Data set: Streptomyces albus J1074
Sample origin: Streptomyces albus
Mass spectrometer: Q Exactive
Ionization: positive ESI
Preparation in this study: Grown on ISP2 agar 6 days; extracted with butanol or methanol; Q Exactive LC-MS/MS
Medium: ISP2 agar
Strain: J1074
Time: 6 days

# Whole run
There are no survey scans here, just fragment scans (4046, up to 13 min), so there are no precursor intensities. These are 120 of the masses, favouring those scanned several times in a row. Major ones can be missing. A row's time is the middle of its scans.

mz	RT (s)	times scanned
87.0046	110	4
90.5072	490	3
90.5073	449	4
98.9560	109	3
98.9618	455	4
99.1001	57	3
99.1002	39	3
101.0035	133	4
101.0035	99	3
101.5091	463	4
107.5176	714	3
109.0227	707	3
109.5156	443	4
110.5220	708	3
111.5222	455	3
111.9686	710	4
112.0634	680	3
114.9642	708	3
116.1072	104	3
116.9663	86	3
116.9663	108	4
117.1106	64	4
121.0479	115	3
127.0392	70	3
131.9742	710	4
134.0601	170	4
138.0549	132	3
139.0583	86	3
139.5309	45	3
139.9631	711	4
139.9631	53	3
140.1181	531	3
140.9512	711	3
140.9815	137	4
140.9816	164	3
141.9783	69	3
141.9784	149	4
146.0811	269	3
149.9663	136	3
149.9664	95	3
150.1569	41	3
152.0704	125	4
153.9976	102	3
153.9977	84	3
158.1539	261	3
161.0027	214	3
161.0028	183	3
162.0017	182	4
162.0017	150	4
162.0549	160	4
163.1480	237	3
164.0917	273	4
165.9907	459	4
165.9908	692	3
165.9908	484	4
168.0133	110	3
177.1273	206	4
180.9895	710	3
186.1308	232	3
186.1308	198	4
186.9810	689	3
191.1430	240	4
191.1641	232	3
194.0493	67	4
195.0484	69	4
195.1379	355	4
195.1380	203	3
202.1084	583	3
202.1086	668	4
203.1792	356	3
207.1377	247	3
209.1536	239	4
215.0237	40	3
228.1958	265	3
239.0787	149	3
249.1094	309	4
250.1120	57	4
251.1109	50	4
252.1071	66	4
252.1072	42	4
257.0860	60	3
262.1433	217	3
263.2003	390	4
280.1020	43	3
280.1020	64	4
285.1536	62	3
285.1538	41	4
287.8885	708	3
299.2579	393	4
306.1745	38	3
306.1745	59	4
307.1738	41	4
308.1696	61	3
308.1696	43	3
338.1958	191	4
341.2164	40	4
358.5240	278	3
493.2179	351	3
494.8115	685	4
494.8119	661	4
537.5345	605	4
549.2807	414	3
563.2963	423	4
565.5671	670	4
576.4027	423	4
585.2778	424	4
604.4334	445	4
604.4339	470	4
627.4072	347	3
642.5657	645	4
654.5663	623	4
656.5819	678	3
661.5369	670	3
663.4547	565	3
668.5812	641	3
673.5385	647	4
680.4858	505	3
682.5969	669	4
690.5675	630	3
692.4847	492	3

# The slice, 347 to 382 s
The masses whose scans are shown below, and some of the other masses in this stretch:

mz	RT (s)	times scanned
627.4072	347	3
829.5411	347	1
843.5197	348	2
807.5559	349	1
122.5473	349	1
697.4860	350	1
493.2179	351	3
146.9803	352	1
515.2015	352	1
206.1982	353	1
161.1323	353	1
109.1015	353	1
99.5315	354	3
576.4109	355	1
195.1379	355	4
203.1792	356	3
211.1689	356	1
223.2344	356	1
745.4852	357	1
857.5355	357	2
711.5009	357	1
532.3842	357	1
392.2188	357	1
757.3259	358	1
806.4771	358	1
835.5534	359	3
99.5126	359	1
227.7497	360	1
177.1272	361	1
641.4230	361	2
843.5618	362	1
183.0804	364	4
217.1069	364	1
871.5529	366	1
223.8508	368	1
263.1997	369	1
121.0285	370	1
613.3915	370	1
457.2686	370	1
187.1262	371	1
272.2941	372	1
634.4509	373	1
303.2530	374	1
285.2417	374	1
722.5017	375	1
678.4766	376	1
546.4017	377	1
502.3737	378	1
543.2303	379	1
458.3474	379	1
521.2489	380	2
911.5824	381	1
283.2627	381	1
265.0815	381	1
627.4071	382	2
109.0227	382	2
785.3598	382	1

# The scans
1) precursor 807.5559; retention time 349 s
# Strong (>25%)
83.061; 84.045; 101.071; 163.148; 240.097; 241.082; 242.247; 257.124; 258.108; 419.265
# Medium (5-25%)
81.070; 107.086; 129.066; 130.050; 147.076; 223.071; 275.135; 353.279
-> By mass alone: 163.148 C12H19+, 147.076 C5H11N2O3+, 130.050 C5H8NO3+, 129.066 C5H9N2O2+, 107.086 C8H11+, 101.071 C4H9N2O+, 84.045 C4H6NO+, 83.061 C4H7N2+, 81.070 C6H9+.

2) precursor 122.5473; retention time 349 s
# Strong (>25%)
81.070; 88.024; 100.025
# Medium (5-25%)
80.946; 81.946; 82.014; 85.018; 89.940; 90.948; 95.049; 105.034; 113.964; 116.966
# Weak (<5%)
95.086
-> Unknown.

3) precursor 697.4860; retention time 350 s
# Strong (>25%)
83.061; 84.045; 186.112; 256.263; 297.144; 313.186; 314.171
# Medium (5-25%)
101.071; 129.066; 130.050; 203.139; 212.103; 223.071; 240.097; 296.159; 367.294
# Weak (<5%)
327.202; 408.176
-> By mass alone: 130.050 C5H8NO3+, 129.066 C5H9N2O2+, 101.071 C4H9N2O+, 84.045 C4H6NO+, 83.061 C4H7N2+.

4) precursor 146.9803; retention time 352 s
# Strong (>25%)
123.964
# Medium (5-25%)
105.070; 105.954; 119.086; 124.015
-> No confident match or formula.

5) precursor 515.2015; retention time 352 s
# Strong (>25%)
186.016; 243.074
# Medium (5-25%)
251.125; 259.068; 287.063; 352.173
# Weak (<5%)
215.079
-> Level 3: related to the [M+Na]+ ion of Antimycin A, CCCCCCC1C(=O)OC(C)C(NC(=O)c2cccc(NC=O)c2O)C(=O)OC(C)C1OC(=O)CC(C)C, with -C4H8 (-56.0626 Da). Likely C24H32N2O9, observed as [M+Na]+.
Peaks:
m/z 186.016 C8H5NNaO3+
m/z 215.079 C10H12N2NaO2+
m/z 243.074 C11H12N2NaO3+
m/z 251.125 C9H19N2O6+
m/z 259.068 C10H13NO7+•
m/z 287.063 C12H12N2NaO5+
m/z 352.173 C16H27NNaO6+ (C8H5NO3 lost)

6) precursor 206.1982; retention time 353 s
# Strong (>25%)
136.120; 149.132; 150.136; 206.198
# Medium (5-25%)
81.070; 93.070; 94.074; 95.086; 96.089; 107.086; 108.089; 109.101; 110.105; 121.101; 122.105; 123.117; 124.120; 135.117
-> Losses from the precursor: C4H8 to 150.136.

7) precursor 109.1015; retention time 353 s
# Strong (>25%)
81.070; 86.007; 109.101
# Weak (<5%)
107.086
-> Composition C8H13+; not identified further.

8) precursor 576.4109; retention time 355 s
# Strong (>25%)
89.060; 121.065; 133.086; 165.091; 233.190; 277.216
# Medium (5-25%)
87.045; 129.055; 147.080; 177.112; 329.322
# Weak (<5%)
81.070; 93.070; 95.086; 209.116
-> [M+NH4]+ of C30H54O9; a weak lead is CCCCCCCCc1ccc(OCCOCCOCCOCCOCCOCCOCCOCCO)cc1 or something close to it. (p = 0.51). Likely class: Benzene and substituted derivatives.
Peaks:
m/z 81.070 C6H9+
m/z 87.045 C4H7O2+
m/z 89.060 C4H9O2+
m/z 93.070 C7H9+
m/z 95.086 C7H11+
m/z 121.065 C8H9O+
m/z 129.055 C6H9O3+
m/z 133.086 C6H13O3+
m/z 147.080 C10H11O+
m/z 165.091 C10H13O2+
m/z 177.112 C8H17O4+
m/z 233.190 C16H25O+
m/z 277.216 C18H29O2+

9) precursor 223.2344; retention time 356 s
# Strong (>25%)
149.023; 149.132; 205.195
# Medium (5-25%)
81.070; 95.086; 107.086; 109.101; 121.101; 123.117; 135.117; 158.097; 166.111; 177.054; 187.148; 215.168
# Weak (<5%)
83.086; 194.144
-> No annotation.

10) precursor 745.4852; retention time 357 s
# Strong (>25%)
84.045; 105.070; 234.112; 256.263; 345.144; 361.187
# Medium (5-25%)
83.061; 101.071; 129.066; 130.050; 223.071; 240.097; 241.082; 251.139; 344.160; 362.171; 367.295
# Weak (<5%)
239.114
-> By mass alone: 130.050 C5H8NO3+, 129.066 C5H9N2O2+, 105.070 C8H9+, 101.071 C4H9N2O+, 84.045 C4H6NO+, 83.061 C4H7N2+.

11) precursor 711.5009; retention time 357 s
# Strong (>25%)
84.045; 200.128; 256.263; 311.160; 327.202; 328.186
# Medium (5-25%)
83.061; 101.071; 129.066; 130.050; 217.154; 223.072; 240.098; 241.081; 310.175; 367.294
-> By mass alone: 130.050 C5H8NO3+, 129.066 C5H9N2O2+, 101.071 C4H9N2O+, 84.045 C4H6NO+, 83.061 C4H7N2+.

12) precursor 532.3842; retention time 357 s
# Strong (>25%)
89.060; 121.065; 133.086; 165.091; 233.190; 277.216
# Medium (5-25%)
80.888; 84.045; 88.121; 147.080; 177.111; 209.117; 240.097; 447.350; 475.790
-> [M+NH4]+ of C28H50O8, probably CC(C)(C)CC(C)(C)c1ccc(OCCOCCOCCOCCOCCOCCOCCO)cc1. (p = 0.76). Likely class: Benzene and substituted derivatives.
Candidates for C28H50O8 [M+NH4]+, with the chance of each:
CC(C)(C)CC(C)(C)c1ccc(OCCOCCOCCOCCOCCOCCOCCO)cc1 76%
none of these 24%
Peaks:
m/z 121.065 C8H9O+
m/z 147.080 C10H11O+
m/z 165.091 C10H13O2+
m/z 209.117 C12H17O3+
m/z 233.190 C16H25O+

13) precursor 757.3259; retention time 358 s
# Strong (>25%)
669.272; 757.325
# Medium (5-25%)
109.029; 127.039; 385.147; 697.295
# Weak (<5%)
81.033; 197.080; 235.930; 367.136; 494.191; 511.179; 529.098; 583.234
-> By mass alone: 127.039 C6H7O3+, 109.029 C6H5O2+, 81.033 C5H5O+.

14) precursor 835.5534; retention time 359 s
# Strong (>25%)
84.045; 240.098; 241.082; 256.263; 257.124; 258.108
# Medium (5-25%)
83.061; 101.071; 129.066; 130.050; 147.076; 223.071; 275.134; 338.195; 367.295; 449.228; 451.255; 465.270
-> By mass alone: 147.076 C5H11N2O3+, 130.050 C5H8NO3+, 129.066 C5H9N2O2+, 101.071 C4H9N2O+, 84.045 C4H6NO+, 83.061 C4H7N2+.

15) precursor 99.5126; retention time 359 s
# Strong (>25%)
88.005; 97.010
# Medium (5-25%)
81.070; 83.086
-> No annotation.

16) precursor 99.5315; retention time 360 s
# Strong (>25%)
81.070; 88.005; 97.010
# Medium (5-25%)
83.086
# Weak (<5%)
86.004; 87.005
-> Unassigned.

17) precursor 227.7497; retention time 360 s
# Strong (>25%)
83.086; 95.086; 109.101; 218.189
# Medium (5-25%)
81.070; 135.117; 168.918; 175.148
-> No confident match or formula.

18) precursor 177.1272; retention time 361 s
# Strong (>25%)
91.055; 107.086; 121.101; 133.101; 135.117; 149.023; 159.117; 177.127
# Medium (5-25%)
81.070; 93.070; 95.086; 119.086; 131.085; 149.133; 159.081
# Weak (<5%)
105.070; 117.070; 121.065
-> Composition C12H17O+; not identified further. (p = 1.00).
Peaks:
m/z 81.070 C6H9+ (C6H8O lost)
m/z 91.055 C7H7+ (C5H10O lost)
m/z 93.070 C7H9+ (C5H8O lost)
m/z 95.086 C7H11+ (C5H6O lost)
m/z 105.070 C8H9+ (C4H8O lost)
m/z 107.086 C8H11+ (C4H6O lost)
m/z 117.070 C9H9+ (C3H8O lost)
m/z 119.086 C9H11+ (C3H6O lost)
m/z 121.065 C8H9O+ (C4H8 lost)
m/z 121.101 C9H13+ (C3H4O lost)
m/z 131.085 C10H11+ (C2H6O lost)
m/z 133.101 C10H13+ (C2H4O lost)
m/z 135.117 C10H15+ (C2H2O lost)
m/z 149.133 C11H17+ (CO lost)
m/z 159.117 C12H15+ (H2O lost)
m/z 177.127 C12H17O+ (precursor)

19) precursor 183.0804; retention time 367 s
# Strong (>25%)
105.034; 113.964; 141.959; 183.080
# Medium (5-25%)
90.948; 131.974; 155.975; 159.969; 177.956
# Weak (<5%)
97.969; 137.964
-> [M+H]+ of C13H10O, probably Benzophenone, O=C(c1ccccc1)c1ccccc1. Some main peaks are unassigned, so the spectrum may be mixed.

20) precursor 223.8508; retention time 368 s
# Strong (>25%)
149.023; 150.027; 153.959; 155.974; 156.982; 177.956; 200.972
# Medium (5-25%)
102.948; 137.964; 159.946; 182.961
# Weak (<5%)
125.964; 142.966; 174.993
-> Likely inorganic or metal-containing ion. (p = 0.65)

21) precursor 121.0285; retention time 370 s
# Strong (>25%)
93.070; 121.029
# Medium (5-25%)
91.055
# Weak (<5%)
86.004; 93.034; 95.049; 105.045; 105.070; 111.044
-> Composition C7H5O2+; not identified further.

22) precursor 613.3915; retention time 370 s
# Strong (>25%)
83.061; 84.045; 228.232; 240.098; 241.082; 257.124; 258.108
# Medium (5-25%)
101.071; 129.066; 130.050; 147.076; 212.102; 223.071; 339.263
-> Tentative formulas, best first: C29H53N6O8+, score 0.22. By mass alone: 147.076 C5H11N2O3+, 130.050 C5H8NO3+, 129.066 C5H9N2O2+, 101.071 C4H9N2O+, 84.045 C4H6NO+, 83.061 C4H7N2+.

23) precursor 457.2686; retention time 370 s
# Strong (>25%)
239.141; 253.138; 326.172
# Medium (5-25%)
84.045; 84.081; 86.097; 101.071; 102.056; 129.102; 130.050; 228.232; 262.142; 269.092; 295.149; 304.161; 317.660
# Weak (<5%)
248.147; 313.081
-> By mass alone: 130.050 C5H8NO3+, 102.056 C4H8NO2+, 101.071 C4H9N2O+, 86.097 C5H12N+, 84.081 C5H10N+, 84.045 C4H6NO+.

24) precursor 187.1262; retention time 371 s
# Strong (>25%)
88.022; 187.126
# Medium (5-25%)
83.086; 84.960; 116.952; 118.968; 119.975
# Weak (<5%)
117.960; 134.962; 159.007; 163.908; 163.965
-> [M+H]+ of C9H18N2S; a weak lead is 3-cyclohexyl-1,1-dimethylthiourea, CN(C)C(=S)NC1CCCCC1 or something close to it. (p = 0.51).
Candidates for C9H18N2S [M+H]+, with the chance of each:
3-cyclohexyl-1,1-dimethylthiourea, CN(C)C(=S)NC1CCCCC1 39%
none of these 61%
Peaks:
m/z 83.086 C6H11+ (C3H8N2S lost)
m/z 88.022 C3H6NS+ (C6H13N lost)
m/z 187.126 C9H19N2S+ (precursor)

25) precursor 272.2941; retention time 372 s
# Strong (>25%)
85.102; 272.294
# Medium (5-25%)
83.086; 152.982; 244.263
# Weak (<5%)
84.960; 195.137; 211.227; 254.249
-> Losses from the precursor: C2H4 to 244.263. By mass alone: 85.102 C6H13+.

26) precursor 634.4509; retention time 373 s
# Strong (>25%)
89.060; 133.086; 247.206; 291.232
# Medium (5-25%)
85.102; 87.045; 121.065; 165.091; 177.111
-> Tentatively Nonoxynol-9, CCCCCCCCCc1ccc(OCCOCCOCCOCCOCCOCCOCCOCCOCCO)cc1 (C33H60O10, [M+NH4]+). (p = 0.52).
Candidates for C33H60O10 [M+NH4]+, with the chance of each:
Nonoxynol-9, CCCCCCCCCc1ccc(OCCOCCOCCOCCOCCOCCOCCOCCOCCO)cc1 52%
CCCCCCC(C)(C)c1ccc(OCCOCCOCCOCCOCCOCCOCCOCCOCCO)cc1 8%
CCC(C)CC(C)(CC)c1ccc(OCCOCCOCCOCCOCCOCCOCCOCCOCCO)cc1 6%
CCC(C)CCC(CC)c1ccc(OCCOCCOCCOCCOCCOCCOCCOCCOCCO)cc1 6%
none of these 28%
Peaks:
m/z 85.102 C6H13+
m/z 87.045 C4H7O2+
m/z 89.060 C4H9O2+
m/z 121.065 C8H9O+
m/z 133.086 C6H13O3+
m/z 165.091 C10H13O2+
m/z 247.206 C17H27O+
m/z 291.232 C19H31O2+

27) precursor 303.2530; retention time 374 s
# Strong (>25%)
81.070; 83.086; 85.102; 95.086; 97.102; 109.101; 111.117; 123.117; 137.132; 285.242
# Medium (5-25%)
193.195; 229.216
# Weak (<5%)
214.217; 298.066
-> [M+H]+ of C17H34O4. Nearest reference: MG 14:0; the fit is partial. Compound class: monoacylglycerol.
Peaks:
m/z 81.070 C6H9+
m/z 83.086 C6H11+
m/z 85.102 C6H13+
m/z 95.086 C7H11+
m/z 97.102 C7H13+
m/z 109.101 C8H13+
m/z 111.117 C8H15+ (C9H20O4 lost)
m/z 123.117 C9H15+
m/z 137.132 C10H17+
m/z 193.195 C14H25+
m/z 229.216 C14H29O2+ (C3H6O2 lost)
m/z 285.242 C17H33O3+ (H2O lost)

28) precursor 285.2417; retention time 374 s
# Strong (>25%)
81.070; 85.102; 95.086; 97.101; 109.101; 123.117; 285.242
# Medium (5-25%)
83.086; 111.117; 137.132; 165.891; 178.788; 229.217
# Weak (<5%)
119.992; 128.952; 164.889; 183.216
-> Elutes with scan 27, and together they fit one molecule, C17H34O4, as [M+H]+ there and [M+H-H2O]+ here. Tentatively the lipid MG 14:0 (C17H34O4, [M+H-H2O]+). (p = 0.67).
Peaks:
m/z 81.070 C6H9+
m/z 83.086 C6H11+
m/z 85.102 C6H13+
m/z 95.086 C7H11+ (C10H22O3 lost)
m/z 97.101 C7H13+ (C10H20O3 lost)
m/z 109.101 C8H13+ (C9H20O3 lost)
m/z 111.117 C8H15+ (C9H18O3 lost)
m/z 123.117 C9H15+ (C8H18O3 lost)
m/z 137.132 C10H17+ (C7H16O3 lost)
m/z 229.217 C14H29O2+ (C3H4O lost)
m/z 285.242 C17H33O3+ (precursor)

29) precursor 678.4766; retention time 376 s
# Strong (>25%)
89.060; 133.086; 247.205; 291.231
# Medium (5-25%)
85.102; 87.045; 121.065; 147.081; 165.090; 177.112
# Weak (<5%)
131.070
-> [M+NH4]+ of C35H64O11; a weak lead is CCCCCCCCCc1ccc(OCCOCCOCCOCCOCCOCCOCCOCCOCCOCCO)cc1 or something close to it. (p = 0.52). Likely class: Phenol ethers.
Candidates for C35H64O11 [M+NH4]+, with the chance of each:
CCCCCCCCCc1ccc(OCCOCCOCCOCCOCCOCCOCCOCCOCCOCCO)cc1 18%
CCCCCCC(C)(C)c1ccc(OCCOCCOCCOCCOCCOCCOCCOCCOCCOCCO)cc1 14%
CC(C)CC(C)CC(C)c1ccc(OCCOCCOCCOCCOCCOCCOCCOCCOCCOCCO)cc1 6%
none of these 62%
Peaks:
m/z 85.102 C6H13+
m/z 87.045 C4H7O2+
m/z 89.060 C4H9O2+
m/z 121.065 C8H9O+
m/z 131.070 C6H11O3+
m/z 133.086 C6H13O3+
m/z 147.081 C10H11O+
m/z 165.090 C10H13O2+
m/z 177.112 C8H17O4+
m/z 247.205 C17H27O+

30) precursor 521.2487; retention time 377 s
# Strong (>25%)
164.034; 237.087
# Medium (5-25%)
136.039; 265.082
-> Putatively Antimycin A3 (C26H36N2O9, [M+H]+): CCCCC1C(=O)OC(C)C(NC(=O)c2cccc(NC=O)c2O)C(=O)OC(C)C1OC(=O)CC(C)C. Compound class: Benzenoids / Benzene and substituted derivatives.
Peaks:
m/z 136.039 C7H6NO2+
m/z 164.034 C8H6NO3+
m/z 237.087 C11H13N2O4+
m/z 265.082 C12H13N2O5+

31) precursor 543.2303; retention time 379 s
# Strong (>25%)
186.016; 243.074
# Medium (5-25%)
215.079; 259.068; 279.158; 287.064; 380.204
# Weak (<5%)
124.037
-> Elutes with scan 30, and the two masses fit one molecule, C26H36N2O9, as [M+H]+ there and [M+Na]+ here. That would make the ion C26H36N2NaO9+.
Candidates for C26H36N2O9 [M+Na]+, with the chance of each:
Antimycin A3, CCCCC1C(=O)OC(C)C(NC(=O)c2cccc(NC=O)c2O)C(=O)OC(C)C1OC(=O)CC(C)C 22%
none of these 78%
Peaks:
m/z 124.037 C4H7NNaO2+
m/z 186.016 C8H5NNaO3+
m/z 215.079 C10H12N2NaO2+
m/z 243.074 C11H12N2NaO3+
m/z 279.158 C14H24NaO4+
m/z 287.064 C12H12N2NaO5+
m/z 380.204 C18H31NNaO6+ (C8H5NO3 lost)

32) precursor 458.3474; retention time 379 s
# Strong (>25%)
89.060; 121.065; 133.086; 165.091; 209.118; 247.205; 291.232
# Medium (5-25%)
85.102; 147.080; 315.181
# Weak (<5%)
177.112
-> C25H48NO6+; most likely C25H44O6 as [M+NH4]+. No structure assigned. (p = 0.99). Likely class: Benzene and substituted derivatives.
Candidates for C25H44O6 [M+NH4]+, with the chance of each:
CCCCCCC(C)(C)c1ccc(OCCOCCOCCOCCOCCO)cc1 28%
CCCCCCCCCc1ccc(OCCOCCOCCOCCOCCO)cc1 14%
none of these 58%
Peaks:
m/z 85.102 C6H13+
m/z 121.065 C8H9O+
m/z 147.080 C10H11O+
m/z 165.091 C10H13O2+
m/z 209.118 C12H17O3+
m/z 247.205 C17H27O+
m/z 315.181 C16H27O6+ (C9H21N lost)

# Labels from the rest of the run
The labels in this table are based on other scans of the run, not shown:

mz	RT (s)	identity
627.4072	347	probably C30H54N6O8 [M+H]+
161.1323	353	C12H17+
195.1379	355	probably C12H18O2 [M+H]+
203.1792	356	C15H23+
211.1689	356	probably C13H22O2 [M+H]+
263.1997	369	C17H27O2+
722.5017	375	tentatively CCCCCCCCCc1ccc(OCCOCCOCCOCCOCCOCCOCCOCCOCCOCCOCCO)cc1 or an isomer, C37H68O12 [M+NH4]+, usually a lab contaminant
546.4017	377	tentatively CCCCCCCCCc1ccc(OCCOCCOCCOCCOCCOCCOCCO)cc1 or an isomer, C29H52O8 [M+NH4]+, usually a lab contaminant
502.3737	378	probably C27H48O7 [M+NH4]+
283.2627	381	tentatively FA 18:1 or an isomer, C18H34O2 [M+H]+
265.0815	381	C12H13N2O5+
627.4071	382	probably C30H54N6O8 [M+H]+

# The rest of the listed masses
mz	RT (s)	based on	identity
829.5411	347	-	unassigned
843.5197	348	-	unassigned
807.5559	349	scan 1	unassigned
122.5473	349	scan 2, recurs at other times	unassigned (perhaps background, or a peak's tail)
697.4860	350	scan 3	unassigned
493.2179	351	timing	probably [M+H]+ of the molecule that gives 515.2015 (C24H32N2O9)
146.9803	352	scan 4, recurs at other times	unassigned (perhaps background, or a peak's tail)
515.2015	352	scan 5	probably C24H32N2O9 [M+Na]+
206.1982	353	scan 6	unassigned
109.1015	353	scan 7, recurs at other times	probably C8H13+ (perhaps background, or a peak's tail)
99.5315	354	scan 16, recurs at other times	unassigned (perhaps background, or a peak's tail)
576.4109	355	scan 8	tentatively CCCCCCCCc1ccc(OCCOCCOCCOCCOCCOCCOCCOCCO)cc1 or an isomer, C30H54O9 [M+NH4]+, usually a lab contaminant
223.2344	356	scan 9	unassigned
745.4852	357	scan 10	unassigned
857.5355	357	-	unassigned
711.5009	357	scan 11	unassigned
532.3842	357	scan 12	likely CC(C)(C)CC(C)(C)c1ccc(OCCOCCOCCOCCOCCOCCOCCO)cc1, C28H50O8 [M+NH4]+, usually a lab contaminant
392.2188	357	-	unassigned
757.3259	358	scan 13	unassigned
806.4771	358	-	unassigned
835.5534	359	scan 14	unassigned
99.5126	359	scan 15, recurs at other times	unassigned (perhaps background, or a peak's tail)
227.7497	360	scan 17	unassigned
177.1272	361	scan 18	C12H17O+
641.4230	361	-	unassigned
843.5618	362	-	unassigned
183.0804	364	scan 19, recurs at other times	likely Benzophenone, C13H10O [M+H]+ (the spectrum may be mixed), usually a lab contaminant (perhaps background, or a peak's tail)
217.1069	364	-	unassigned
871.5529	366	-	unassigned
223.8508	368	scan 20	probably an inorganic or metal-containing ion
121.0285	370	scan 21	probably C7H5O2+
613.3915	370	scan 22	unassigned
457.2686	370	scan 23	unassigned
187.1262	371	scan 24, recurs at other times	tentatively 3-cyclohexyl-1,1-dimethylthiourea or an isomer, C9H18N2S [M+H]+ (perhaps background, or a peak's tail)
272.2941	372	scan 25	unassigned
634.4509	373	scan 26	tentatively Nonoxynol-9, C33H60O10 [M+NH4]+, usually a lab contaminant
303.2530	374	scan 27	tentatively MG 14:0 or an isomer, C17H34O4 [M+H]+
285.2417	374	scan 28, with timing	probably [M+H-H2O]+ of the molecule that gives 303.2530 (tentatively MG 14:0 or an isomer)
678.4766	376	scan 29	tentatively CCCCCCCCCc1ccc(OCCOCCOCCOCCOCCOCCOCCOCCOCCOCCO)cc1 or an isomer, C35H64O11 [M+NH4]+, usually a lab contaminant
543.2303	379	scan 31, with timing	probably [M+Na]+ of the molecule that gives 521.2489 (putatively Antimycin A3)
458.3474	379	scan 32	probably C25H44O6 [M+NH4]+
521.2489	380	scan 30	putatively Antimycin A3, C26H36N2O9 [M+H]+
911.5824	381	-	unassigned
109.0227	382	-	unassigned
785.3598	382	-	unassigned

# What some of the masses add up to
- At 352 s, 2 masses probably come from one molecule, C24H32N2O9: 515.2015 [M+Na]+ and 493.2179 [M+H]+.
- At 374 s, 2 masses probably come from one molecule, tentatively MG 14:0 or an isomer (C17H34O4): 303.2530 [M+H]+ and 285.2417 [M+H-H2O]+.
- At 380 s, 2 masses probably come from one molecule, putatively Antimycin A3 (C26H36N2O9): 521.2489 [M+H]+ and 543.2303 [M+Na]+.